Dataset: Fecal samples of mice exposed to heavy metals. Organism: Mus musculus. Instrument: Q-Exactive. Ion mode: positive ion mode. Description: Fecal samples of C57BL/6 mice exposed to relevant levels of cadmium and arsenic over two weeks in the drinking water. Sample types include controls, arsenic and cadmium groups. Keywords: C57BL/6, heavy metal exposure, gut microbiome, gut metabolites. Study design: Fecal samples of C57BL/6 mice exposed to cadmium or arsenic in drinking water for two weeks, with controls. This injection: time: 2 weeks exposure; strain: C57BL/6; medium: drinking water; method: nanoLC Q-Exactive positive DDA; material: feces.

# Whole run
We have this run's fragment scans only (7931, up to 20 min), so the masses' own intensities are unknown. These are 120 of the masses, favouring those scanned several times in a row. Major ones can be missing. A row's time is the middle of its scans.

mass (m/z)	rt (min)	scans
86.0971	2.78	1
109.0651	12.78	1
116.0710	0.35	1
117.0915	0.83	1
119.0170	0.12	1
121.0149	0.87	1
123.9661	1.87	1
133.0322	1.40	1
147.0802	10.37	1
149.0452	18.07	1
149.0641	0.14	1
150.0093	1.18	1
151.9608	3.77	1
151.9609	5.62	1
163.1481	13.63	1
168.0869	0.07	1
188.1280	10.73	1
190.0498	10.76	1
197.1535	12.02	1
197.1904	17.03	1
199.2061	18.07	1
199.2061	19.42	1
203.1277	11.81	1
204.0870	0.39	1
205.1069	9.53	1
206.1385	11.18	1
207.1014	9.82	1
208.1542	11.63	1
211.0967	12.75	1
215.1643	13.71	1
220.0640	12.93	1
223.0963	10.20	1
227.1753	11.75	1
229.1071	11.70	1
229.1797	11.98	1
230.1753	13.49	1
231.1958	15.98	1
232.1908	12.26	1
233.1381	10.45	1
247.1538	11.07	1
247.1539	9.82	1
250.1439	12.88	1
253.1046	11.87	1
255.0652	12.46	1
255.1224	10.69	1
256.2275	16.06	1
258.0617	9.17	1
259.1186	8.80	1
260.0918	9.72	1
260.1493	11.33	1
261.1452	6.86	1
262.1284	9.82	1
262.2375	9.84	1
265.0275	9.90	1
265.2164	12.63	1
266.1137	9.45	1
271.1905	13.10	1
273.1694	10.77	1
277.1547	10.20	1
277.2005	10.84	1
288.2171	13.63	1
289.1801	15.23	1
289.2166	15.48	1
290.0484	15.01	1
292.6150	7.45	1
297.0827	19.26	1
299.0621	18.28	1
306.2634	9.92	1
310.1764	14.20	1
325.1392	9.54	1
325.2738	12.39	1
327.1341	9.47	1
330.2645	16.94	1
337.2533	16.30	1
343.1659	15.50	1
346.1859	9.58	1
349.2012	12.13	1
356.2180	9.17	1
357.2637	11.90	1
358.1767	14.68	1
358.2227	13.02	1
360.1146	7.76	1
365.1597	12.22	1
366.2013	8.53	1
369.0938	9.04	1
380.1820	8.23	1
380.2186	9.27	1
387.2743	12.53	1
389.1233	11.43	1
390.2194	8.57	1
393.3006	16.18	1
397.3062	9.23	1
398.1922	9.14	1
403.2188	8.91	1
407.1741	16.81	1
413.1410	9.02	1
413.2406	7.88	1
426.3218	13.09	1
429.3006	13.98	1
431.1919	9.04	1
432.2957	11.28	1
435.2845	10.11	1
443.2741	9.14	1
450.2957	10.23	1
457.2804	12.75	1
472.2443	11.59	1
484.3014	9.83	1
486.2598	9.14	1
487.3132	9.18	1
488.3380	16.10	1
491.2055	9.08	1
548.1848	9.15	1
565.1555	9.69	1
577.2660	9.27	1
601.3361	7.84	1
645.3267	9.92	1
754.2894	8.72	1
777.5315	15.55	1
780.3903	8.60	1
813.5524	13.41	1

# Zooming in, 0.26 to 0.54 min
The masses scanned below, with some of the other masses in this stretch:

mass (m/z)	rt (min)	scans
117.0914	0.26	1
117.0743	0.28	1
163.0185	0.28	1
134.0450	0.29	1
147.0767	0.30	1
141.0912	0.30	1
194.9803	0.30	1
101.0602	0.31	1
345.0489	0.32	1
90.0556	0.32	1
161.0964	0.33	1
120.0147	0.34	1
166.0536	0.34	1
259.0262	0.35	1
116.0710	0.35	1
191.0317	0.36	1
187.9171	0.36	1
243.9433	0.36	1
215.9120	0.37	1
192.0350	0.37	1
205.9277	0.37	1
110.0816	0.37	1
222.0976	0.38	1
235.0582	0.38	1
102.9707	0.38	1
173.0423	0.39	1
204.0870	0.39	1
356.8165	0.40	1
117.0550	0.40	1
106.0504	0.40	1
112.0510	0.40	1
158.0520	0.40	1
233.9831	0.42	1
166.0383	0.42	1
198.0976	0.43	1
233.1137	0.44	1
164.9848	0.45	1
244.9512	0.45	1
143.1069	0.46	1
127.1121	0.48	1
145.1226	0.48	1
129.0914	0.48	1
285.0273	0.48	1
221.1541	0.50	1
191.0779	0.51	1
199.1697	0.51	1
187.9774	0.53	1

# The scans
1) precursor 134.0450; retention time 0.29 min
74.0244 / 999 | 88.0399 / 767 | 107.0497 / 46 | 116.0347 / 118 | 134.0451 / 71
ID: Best structure, with high confidence: Aspartic acid, NC(CC(=O)O)C(=O)O (C4H7NO4, [M+H]+). Estimated probability 0.96. Likely class: Carboxylic acids and derivatives.
Structure candidates for C4H7NO4 [M+H]+, most likely first:
  Aspartic acid, NC(CC(=O)O)C(=O)O: 96%
  not listed: 4%
Assigned peaks:
  m/z 74.0244 C2H4NO2+ (C2H4O2 lost)
  m/z 88.0399 C3H6NO2+ (CH2O2 lost)
  m/z 116.0347 C4H6NO3+ (H2O lost)
  m/z 134.0451 C4H8NO4+ (precursor)

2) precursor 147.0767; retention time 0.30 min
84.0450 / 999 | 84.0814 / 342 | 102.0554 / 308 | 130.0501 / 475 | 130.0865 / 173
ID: Level 2: Glutamine | C5H10N2O3 | [M+H]+ | N=C(O)CCC(N)C(=O)O A positional isomer or stereoisomer could give the same spectrum. (Carboxylic acids and derivatives).
Assigned peaks:
  m/z 84.0450 C4H6NO+ (CH5NO2 lost)
  m/z 102.0554 C4H8NO2+ (CH3NO lost)
  m/z 130.0501 C5H8NO3+ (NH3 lost)

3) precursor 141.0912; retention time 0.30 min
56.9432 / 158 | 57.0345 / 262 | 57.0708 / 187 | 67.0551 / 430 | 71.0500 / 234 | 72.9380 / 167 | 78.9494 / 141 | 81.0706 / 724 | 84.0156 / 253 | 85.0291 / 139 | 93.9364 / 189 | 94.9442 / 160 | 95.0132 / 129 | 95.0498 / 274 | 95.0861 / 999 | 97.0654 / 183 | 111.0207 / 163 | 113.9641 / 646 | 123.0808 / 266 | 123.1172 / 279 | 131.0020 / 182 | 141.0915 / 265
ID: Likely formula C8H12O2 ([M+H]+, ion C8H13O2+). Estimated probability 0.94.
Assigned peaks:
  m/z 57.0345 C3H5O+ (C5H8O lost)
  m/z 57.0708 C4H9+ (C4H4O2 lost)
  m/z 67.0551 C5H7+ (C3H6O2 lost)
  m/z 71.0500 C4H7O+ (C4H6O lost)
  m/z 81.0706 C6H9+ (C2H4O2 lost)
  m/z 85.0291 C4H5O2+ (C4H8 lost)
  m/z 95.0498 C6H7O+ (C2H6O lost)
  m/z 95.0861 C7H11+ (CH2O2 lost)
  m/z 97.0654 C6H9O+ (C2H4O lost)
  m/z 123.0808 C8H11O+ (H2O lost)
  m/z 141.0915 C8H13O2+ (precursor)

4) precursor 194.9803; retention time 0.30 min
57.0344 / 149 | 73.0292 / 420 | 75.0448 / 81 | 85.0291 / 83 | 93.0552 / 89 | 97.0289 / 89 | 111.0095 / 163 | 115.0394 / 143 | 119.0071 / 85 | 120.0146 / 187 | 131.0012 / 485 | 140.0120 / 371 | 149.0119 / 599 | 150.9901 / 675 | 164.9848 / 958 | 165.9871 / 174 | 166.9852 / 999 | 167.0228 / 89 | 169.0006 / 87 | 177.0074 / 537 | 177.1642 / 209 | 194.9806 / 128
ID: Neutral losses: CO to 166.9852, CO2 to 150.9901. Formula: undetermined. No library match.

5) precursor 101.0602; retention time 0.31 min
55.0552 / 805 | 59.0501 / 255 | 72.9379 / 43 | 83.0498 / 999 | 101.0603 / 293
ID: Ion formula C5H9O2+; adduct and structure open. Estimated probability 1.00. Likely class: Lactones.
Assigned peaks:
  m/z 55.0552 C4H7+ (CH2O2 lost)
  m/z 59.0501 C3H7O+ (C2H2O lost)
  m/z 83.0498 C5H7O+ (H2O lost)
  m/z 101.0603 C5H9O2+ (precursor)

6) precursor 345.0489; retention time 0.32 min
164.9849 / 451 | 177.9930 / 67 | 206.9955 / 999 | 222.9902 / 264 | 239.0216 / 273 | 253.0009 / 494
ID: Neutral losses: C6H12O6 to 164.9849. Candidate ion formulas, none certain: C12H14N2O8P+, score 0.50; C13H14ClN2O7+, score 0.09. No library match.

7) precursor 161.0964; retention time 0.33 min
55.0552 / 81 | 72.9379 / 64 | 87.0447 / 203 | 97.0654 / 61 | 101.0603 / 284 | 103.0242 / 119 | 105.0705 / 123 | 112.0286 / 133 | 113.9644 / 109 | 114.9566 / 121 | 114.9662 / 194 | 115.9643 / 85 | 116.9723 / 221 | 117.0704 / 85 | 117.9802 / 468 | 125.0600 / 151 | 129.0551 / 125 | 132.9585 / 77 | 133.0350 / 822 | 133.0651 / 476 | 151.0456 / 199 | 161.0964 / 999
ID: Best ion formula, uncertain: C11H13O+. Much of the strong signal is not assigned to this ion.

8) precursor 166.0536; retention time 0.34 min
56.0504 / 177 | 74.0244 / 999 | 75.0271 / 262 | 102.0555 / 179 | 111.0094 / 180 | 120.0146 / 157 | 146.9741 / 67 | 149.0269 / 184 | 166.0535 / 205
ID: Putatively Methionine sulfoxide (C5H11NO3S, [M+H]+): CS(=O)CCC(N)C(=O)O. Class: Organic acids and derivatives > Carboxylic acids and derivatives.
Assigned peaks:
  m/z 56.0504 C3H6N+ (C2H6O3S lost)
  m/z 74.0244 C2H4NO2+ (C3H8OS lost)
  m/z 102.0555 C4H8NO2+ (CH4OS lost)
  m/z 149.0269 C5H9O3S+ (NH3 lost)
  m/z 166.0535 C5H12NO3S+ (precursor)

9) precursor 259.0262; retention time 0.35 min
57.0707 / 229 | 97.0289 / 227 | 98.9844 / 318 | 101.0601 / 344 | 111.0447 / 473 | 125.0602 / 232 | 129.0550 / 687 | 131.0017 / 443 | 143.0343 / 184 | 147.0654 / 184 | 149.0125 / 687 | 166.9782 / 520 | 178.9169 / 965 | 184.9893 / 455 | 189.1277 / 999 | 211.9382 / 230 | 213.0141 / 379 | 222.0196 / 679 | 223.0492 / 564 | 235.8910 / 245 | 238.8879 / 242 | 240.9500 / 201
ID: Neutral losses: HCl to 223.0492. Fragments with one fitting formula: 111.0447 C6H7O2+, 57.0707 C4H9+. Formula: undetermined. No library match.

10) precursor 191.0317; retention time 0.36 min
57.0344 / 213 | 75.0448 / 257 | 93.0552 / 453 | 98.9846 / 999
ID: Reads as inorganic or metal-containing ion. A better scan would help confirm this. Estimated probability 0.77.

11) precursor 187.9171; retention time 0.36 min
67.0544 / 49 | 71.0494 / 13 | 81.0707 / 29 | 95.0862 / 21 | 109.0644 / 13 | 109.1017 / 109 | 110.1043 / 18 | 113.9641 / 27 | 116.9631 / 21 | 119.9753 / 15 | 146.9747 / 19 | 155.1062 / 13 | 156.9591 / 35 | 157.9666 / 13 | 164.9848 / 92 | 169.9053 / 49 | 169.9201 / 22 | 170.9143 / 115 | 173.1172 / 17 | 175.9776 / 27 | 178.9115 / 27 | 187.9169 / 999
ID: Formula: undetermined. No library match.

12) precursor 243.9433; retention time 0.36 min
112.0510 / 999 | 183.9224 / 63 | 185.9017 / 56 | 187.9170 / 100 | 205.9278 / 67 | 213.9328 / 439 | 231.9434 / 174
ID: Reads as inorganic or metal-containing ion. Estimated probability 0.80.

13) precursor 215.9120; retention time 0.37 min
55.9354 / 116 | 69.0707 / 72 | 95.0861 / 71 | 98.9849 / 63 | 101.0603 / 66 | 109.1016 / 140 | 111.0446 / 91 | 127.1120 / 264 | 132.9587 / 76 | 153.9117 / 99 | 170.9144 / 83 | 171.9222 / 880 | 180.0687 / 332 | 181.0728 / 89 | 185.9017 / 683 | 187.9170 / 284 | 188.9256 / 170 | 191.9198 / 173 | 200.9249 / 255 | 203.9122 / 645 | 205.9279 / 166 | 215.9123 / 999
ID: Probably not a sample metabolite as such: iron adduct ion, FeC2H5O6Cl+. Estimated probability 0.84.

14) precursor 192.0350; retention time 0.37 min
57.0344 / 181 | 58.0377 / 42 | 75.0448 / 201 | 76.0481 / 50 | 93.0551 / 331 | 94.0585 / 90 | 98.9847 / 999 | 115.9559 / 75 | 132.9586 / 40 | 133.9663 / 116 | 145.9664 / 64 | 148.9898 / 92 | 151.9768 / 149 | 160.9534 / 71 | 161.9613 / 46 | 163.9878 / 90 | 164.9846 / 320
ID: Reads as inorganic or metal-containing ion. Estimated probability 0.80.

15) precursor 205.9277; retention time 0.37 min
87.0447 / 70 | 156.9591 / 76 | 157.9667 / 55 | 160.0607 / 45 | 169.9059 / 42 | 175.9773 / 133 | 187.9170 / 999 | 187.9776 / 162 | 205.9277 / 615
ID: Reads as inorganic or metal-containing ion. Estimated probability 0.80.

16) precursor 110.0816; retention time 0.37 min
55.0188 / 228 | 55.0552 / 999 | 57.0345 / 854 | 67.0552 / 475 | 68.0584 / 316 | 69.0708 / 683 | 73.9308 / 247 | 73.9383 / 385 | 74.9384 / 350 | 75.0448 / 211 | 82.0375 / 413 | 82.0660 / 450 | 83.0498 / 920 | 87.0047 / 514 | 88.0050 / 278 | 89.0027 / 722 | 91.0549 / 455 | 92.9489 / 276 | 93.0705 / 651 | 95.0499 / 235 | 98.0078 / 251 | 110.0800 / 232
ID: Best ion formula, uncertain: C3H12NO3+. Much of the strong signal is not assigned to this ion.

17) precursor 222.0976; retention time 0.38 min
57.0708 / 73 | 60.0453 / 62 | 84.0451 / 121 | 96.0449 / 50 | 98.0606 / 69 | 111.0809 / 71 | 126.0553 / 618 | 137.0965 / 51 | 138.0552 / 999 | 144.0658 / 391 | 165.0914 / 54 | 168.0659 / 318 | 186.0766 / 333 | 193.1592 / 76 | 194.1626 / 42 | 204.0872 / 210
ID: Neutral formula C8H15NO6 ([M+H]+); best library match N-acetylglucosamine, SMILES CC(=O)NC1C(O)OC(CO)C(O)C1O. The isomer N-Acetyl-D-Mannosamine (CC(O)=NC(C=O)C(O)C(O)C(O)CO) fits about as well. Class: Organic oxygen compounds > Organooxygen compounds.
Assigned peaks:
  m/z 60.0453 C2H6NO+ (C6H10O5 lost)
  m/z 84.0451 C4H6NO+ (C4H10O5 lost)
  m/z 96.0449 C5H6NO+
  m/z 98.0606 C5H8NO+ (C3H8O5 lost)
  m/z 126.0553 C6H8NO2+
  m/z 138.0552 C7H8NO2+
  m/z 144.0658 C6H10NO3+ (C2H6O3 lost)
  m/z 168.0659 C8H10NO3+ (3 H2O lost)
  m/z 186.0766 C8H12NO4+ (2 H2O lost)
  m/z 204.0872 C8H14NO5+ (H2O lost)

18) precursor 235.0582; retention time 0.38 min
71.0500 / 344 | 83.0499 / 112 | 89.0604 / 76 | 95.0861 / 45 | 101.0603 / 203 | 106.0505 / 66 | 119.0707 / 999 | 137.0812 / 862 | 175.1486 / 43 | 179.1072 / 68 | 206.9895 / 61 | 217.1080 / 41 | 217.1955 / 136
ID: Neutral losses: H3PO4 to 137.0812. Fragments with one fitting formula: 106.0505 C3H8NO3+, 101.0603 C5H9O2+, 89.0604 C4H9O2+, 83.0499 C5H7O+, 71.0500 C4H7O+. Candidate ion formulas, none certain: C7H16KO6+, score 0.10. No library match.

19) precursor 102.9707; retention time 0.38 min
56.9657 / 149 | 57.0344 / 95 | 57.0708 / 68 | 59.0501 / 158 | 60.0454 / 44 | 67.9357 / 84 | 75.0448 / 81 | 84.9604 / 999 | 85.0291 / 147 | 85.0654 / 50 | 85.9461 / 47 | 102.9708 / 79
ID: Neutral losses: H2O to 84.9604, CH2O2 to 56.9657. Formula: undetermined. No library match.

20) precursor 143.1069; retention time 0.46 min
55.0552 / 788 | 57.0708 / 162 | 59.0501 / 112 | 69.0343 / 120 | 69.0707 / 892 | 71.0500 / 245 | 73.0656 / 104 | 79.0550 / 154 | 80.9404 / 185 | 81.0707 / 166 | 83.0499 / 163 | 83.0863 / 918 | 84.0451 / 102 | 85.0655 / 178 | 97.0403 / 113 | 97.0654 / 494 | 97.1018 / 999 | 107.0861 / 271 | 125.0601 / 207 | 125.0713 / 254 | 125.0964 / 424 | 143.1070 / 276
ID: Likely formula C8H14O2 ([M+H]+, ion C8H15O2+). Estimated probability 0.84.
Assigned peaks:
  m/z 55.0552 C4H7+ (C4H8O2 lost)
  m/z 57.0708 C4H9+ (C4H6O2 lost)
  m/z 59.0501 C3H7O+ (C5H8O lost)
  m/z 69.0343 C4H5O+ (C4H10O lost)
  m/z 69.0707 C5H9+ (C3H6O2 lost)
  m/z 71.0500 C4H7O+ (C4H8O lost)
  m/z 73.0656 C4H9O+ (C4H6O lost)
  m/z 79.0550 C6H7+
  m/z 81.0707 C6H9+ (C2H6O2 lost)
  m/z 83.0499 C5H7O+ (C3H8O lost)
  m/z 83.0863 C6H11+ (C2H4O2 lost)
  m/z 85.0655 C5H9O+ (C3H6O lost)
  m/z 97.0654 C6H9O+ (C2H6O lost)
  m/z 97.1018 C7H13+ (CH2O2 lost)
  m/z 107.0861 C8H11+ (2 H2O lost)
  m/z 125.0964 C8H13O+ (H2O lost)
  m/z 143.1070 C8H15O2+ (precursor)

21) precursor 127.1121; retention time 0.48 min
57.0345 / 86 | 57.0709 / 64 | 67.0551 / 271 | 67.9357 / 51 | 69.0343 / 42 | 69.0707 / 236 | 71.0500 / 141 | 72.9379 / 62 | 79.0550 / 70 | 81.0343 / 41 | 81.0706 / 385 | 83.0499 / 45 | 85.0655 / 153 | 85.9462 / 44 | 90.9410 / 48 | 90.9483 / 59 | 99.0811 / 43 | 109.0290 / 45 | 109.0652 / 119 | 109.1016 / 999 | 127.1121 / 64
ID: Ion formula C8H15O+; adduct and structure open. Estimated probability 1.00.
Assigned peaks:
  m/z 57.0345 C3H5O+ (C5H10 lost)
  m/z 57.0709 C4H9+ (C4H6O lost)
  m/z 67.0551 C5H7+ (C3H8O lost)
  m/z 69.0343 C4H5O+ (C4H10 lost)
  m/z 69.0707 C5H9+ (C3H6O lost)
  m/z 71.0500 C4H7O+ (C4H8 lost)
  m/z 79.0550 C6H7+
  m/z 81.0706 C6H9+ (C2H6O lost)
  m/z 83.0499 C5H7O+ (C3H8 lost)
  m/z 85.0655 C5H9O+ (C3H6 lost)
  m/z 99.0811 C6H11O+ (C2H4 lost)
  m/z 109.1016 C8H13+ (H2O lost)
  m/z 127.1121 C8H15O+ (precursor)

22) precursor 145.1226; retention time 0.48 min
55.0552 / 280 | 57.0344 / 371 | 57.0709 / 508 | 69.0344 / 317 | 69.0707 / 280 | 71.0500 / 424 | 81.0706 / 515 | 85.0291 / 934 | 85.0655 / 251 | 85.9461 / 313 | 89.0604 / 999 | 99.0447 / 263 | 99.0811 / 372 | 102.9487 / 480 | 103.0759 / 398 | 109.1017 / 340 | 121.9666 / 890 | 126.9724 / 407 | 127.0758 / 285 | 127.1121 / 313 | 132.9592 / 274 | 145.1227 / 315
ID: Likely formula C8H16O2 ([M+H]+, ion C8H17O2+). Estimated probability 0.98.
Structure candidates for C8H16O2 [M+H]+, most likely first:
  octanoate, CCCCCCCC(=O)O: 25%
  5-Methylheptanoic acid, CCC(C)CCCC(=O)O: 5%
  not listed: 70%
Assigned peaks:
  m/z 55.0552 C4H7+ (C4H10O2 lost)
  m/z 57.0344 C3H5O+ (C5H12O lost)
  m/z 57.0709 C4H9+ (C4H8O2 lost)
  m/z 69.0344 C4H5O+
  m/z 69.0707 C5H9+ (C3H8O2 lost)
  m/z 71.0500 C4H7O+ (C4H10O lost)
  m/z 81.0706 C6H9+
  m/z 85.0655 C5H9O+ (C3H8O lost)
  m/z 99.0811 C6H11O+ (C2H6O lost)
  m/z 103.0759 C5H11O2+ (C3H6 lost)
  m/z 109.1017 C8H13+ (2 H2O lost)
  m/z 127.1121 C8H15O+ (H2O lost)
  m/z 145.1227 C8H17O2+ (precursor)

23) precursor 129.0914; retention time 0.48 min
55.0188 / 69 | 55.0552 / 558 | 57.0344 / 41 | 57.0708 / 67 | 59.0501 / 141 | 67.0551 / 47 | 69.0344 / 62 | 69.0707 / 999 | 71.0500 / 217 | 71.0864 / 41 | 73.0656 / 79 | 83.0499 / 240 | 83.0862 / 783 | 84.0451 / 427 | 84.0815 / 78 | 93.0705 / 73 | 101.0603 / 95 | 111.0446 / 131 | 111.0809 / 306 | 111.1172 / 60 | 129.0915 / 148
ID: Likely formula C7H12O2 ([M+H]+, ion C7H13O2+). Estimated probability 0.91.
Assigned peaks:
  m/z 55.0188 C3H3O+ (C4H10O lost)
  m/z 55.0552 C4H7+ (C3H6O2 lost)
  m/z 57.0344 C3H5O+ (C4H8O lost)
  m/z 57.0708 C4H9+ (C3H4O2 lost)
  m/z 59.0501 C3H7O+ (C4H6O lost)
  m/z 67.0551 C5H7+ (C2H6O2 lost)
  m/z 69.0344 C4H5O+ (C3H8O lost)
  m/z 69.0707 C5H9+ (C2H4O2 lost)
  m/z 71.0500 C4H7O+ (C3H6O lost)
  m/z 71.0864 C5H11+ (C2H2O2 lost)
  m/z 73.0656 C4H9O+ (C3H4O lost)
  m/z 83.0499 C5H7O+ (C2H6O lost)
  m/z 83.0862 C6H11+ (CH2O2 lost)
  m/z 93.0705 C7H9+ (2 H2O lost)
  m/z 101.0603 C5H9O2+ (C2H4 lost)
  m/z 111.0809 C7H11O+ (H2O lost)
  m/z 129.0915 C7H13O2+ (precursor)

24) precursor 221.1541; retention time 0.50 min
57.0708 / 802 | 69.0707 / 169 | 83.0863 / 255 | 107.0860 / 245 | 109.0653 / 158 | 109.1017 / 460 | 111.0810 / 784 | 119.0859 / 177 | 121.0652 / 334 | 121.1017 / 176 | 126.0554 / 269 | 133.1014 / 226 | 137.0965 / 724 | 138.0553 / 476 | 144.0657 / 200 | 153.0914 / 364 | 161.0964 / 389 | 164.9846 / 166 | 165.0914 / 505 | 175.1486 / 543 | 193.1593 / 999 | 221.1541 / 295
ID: Ion formula C14H21O2+; adduct and structure open. Estimated probability 1.00.
Assigned peaks:
  m/z 57.0708 C4H9+ (C10H12O2 lost)
  m/z 69.0707 C5H9+ (C9H12O2 lost)
  m/z 83.0863 C6H11+ (C8H10O2 lost)
  m/z 107.0860 C8H11+ (C6H10O2 lost)
  m/z 109.0653 C7H9O+ (C7H12O lost)
  m/z 109.1017 C8H13+ (C6H8O2 lost)
  m/z 111.0810 C7H11O+ (C7H10O lost)
  m/z 119.0859 C9H11+ (C5H10O2 lost)
  m/z 121.0652 C8H9O+ (C6H12O lost)
  m/z 121.1017 C9H13+ (C5H8O2 lost)
  m/z 133.1014 C10H13+ (C4H8O2 lost)
  m/z 137.0965 C9H13O+ (C5H8O lost)
  m/z 153.0914 C9H13O2+ (C5H8 lost)
  m/z 161.0964 C11H13O+ (C3H8O lost)
  m/z 165.0914 C10H13O2+ (C4H8 lost)
  m/z 175.1486 C13H19+ (CH2O2 lost)
  m/z 193.1593 C13H21O+ (CO lost)
  m/z 221.1541 C14H21O2+ (precursor)

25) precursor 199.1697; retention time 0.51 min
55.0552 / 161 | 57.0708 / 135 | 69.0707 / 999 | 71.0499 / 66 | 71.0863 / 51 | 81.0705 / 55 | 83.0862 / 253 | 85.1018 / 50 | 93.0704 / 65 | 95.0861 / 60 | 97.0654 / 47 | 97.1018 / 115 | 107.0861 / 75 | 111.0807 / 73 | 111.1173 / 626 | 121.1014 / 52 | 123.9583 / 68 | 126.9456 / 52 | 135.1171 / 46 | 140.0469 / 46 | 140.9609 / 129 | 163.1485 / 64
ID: Ion formula C12H23O2+; adduct and structure open. Estimated probability 1.00.
Assigned peaks:
  m/z 55.0552 C4H7+ (C8H16O2 lost)
  m/z 57.0708 C4H9+ (C8H14O2 lost)
  m/z 69.0707 C5H9+ (C7H14O2 lost)
  m/z 71.0499 C4H7O+ (C8H16O lost)
  m/z 71.0863 C5H11+ (C7H12O2 lost)
  m/z 81.0705 C6H9+ (C6H14O2 lost)
  m/z 83.0862 C6H11+ (C6H12O2 lost)
  m/z 85.1018 C6H13+ (C6H10O2 lost)
  m/z 93.0704 C7H9+
  m/z 95.0861 C7H11+ (C5H12O2 lost)
  m/z 97.0654 C6H9O+ (C6H14O lost)
  m/z 97.1018 C7H13+ (C5H10O2 lost)
  m/z 107.0861 C8H11+
  m/z 111.0807 C7H11O+ (C5H12O lost)
  m/z 111.1173 C8H15+ (C4H8O2 lost)
  m/z 121.1014 C9H13+
  m/z 135.1171 C10H15+
  m/z 163.1485 C12H19+ (2 H2O lost)

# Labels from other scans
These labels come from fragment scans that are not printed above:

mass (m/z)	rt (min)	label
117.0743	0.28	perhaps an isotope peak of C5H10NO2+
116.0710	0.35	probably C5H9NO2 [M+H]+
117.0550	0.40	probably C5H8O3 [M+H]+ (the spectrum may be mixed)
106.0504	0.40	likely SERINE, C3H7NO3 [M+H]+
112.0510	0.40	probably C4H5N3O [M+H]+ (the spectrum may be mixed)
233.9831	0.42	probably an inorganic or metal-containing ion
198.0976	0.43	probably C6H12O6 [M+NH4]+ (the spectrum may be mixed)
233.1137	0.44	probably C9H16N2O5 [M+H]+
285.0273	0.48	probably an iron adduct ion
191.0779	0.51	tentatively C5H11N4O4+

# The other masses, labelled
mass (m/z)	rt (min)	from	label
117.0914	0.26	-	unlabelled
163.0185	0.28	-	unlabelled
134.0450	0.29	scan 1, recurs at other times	Aspartic acid, C4H7NO4 [M+H]+ (perhaps background, or a peak's tail)
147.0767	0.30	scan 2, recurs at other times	putatively Glutamine, C5H10N2O3 [M+H]+ (perhaps background, or a peak's tail)
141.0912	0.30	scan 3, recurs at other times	probably C8H12O2 [M+H]+ (perhaps background, or a peak's tail)
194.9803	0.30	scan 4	unlabelled
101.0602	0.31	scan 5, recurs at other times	C5H9O2+ (perhaps background, or a peak's tail)
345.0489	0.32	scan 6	unlabelled
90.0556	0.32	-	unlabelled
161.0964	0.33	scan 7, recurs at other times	tentatively C11H13O+ (the spectrum may be mixed) (perhaps background, or a peak's tail)
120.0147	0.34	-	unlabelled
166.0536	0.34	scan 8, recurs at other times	putatively Methionine sulfoxide, C5H11NO3S [M+H]+ (perhaps background, or a peak's tail)
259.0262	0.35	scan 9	unlabelled
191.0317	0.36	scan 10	probably an inorganic or metal-containing ion
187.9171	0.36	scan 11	unlabelled
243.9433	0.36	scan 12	probably an inorganic or metal-containing ion
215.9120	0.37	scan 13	probably an iron adduct ion
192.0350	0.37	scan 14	probably an inorganic or metal-containing ion
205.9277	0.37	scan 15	probably an inorganic or metal-containing ion
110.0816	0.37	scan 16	tentatively C3H12NO3+ (the spectrum may be mixed)
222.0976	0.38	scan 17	putatively N-acetylglucosamine or an isomer, C8H15NO6 [M+H]+
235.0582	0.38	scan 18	unlabelled
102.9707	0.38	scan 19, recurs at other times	unlabelled (perhaps background, or a peak's tail)
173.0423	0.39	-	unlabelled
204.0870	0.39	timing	probably [M+H-H2O]+ of the molecule that gives 222.0976 (putatively N-acetylglucosamine or an isomer)
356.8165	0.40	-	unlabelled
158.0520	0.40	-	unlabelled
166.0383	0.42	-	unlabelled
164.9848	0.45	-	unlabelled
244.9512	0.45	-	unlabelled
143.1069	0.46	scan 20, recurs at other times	probably C8H14O2 [M+H]+ (perhaps background, or a peak's tail)
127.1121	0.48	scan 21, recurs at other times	C8H15O+ (perhaps background, or a peak's tail)
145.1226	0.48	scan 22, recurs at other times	probably C8H16O2 [M+H]+ (perhaps background, or a peak's tail)
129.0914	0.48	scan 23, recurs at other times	probably C7H12O2 [M+H]+ (perhaps background, or a peak's tail)
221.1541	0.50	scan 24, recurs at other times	C14H21O2+ (perhaps background, or a peak's tail)
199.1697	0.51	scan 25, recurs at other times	C12H23O2+ (perhaps background, or a peak's tail)
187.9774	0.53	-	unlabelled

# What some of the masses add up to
- At 0.38 min, 2 masses probably come from one molecule, putatively N-acetylglucosamine or an isomer (C8H15NO6): 222.0976 [M+H]+ and 204.0870 [M+H-H2O]+.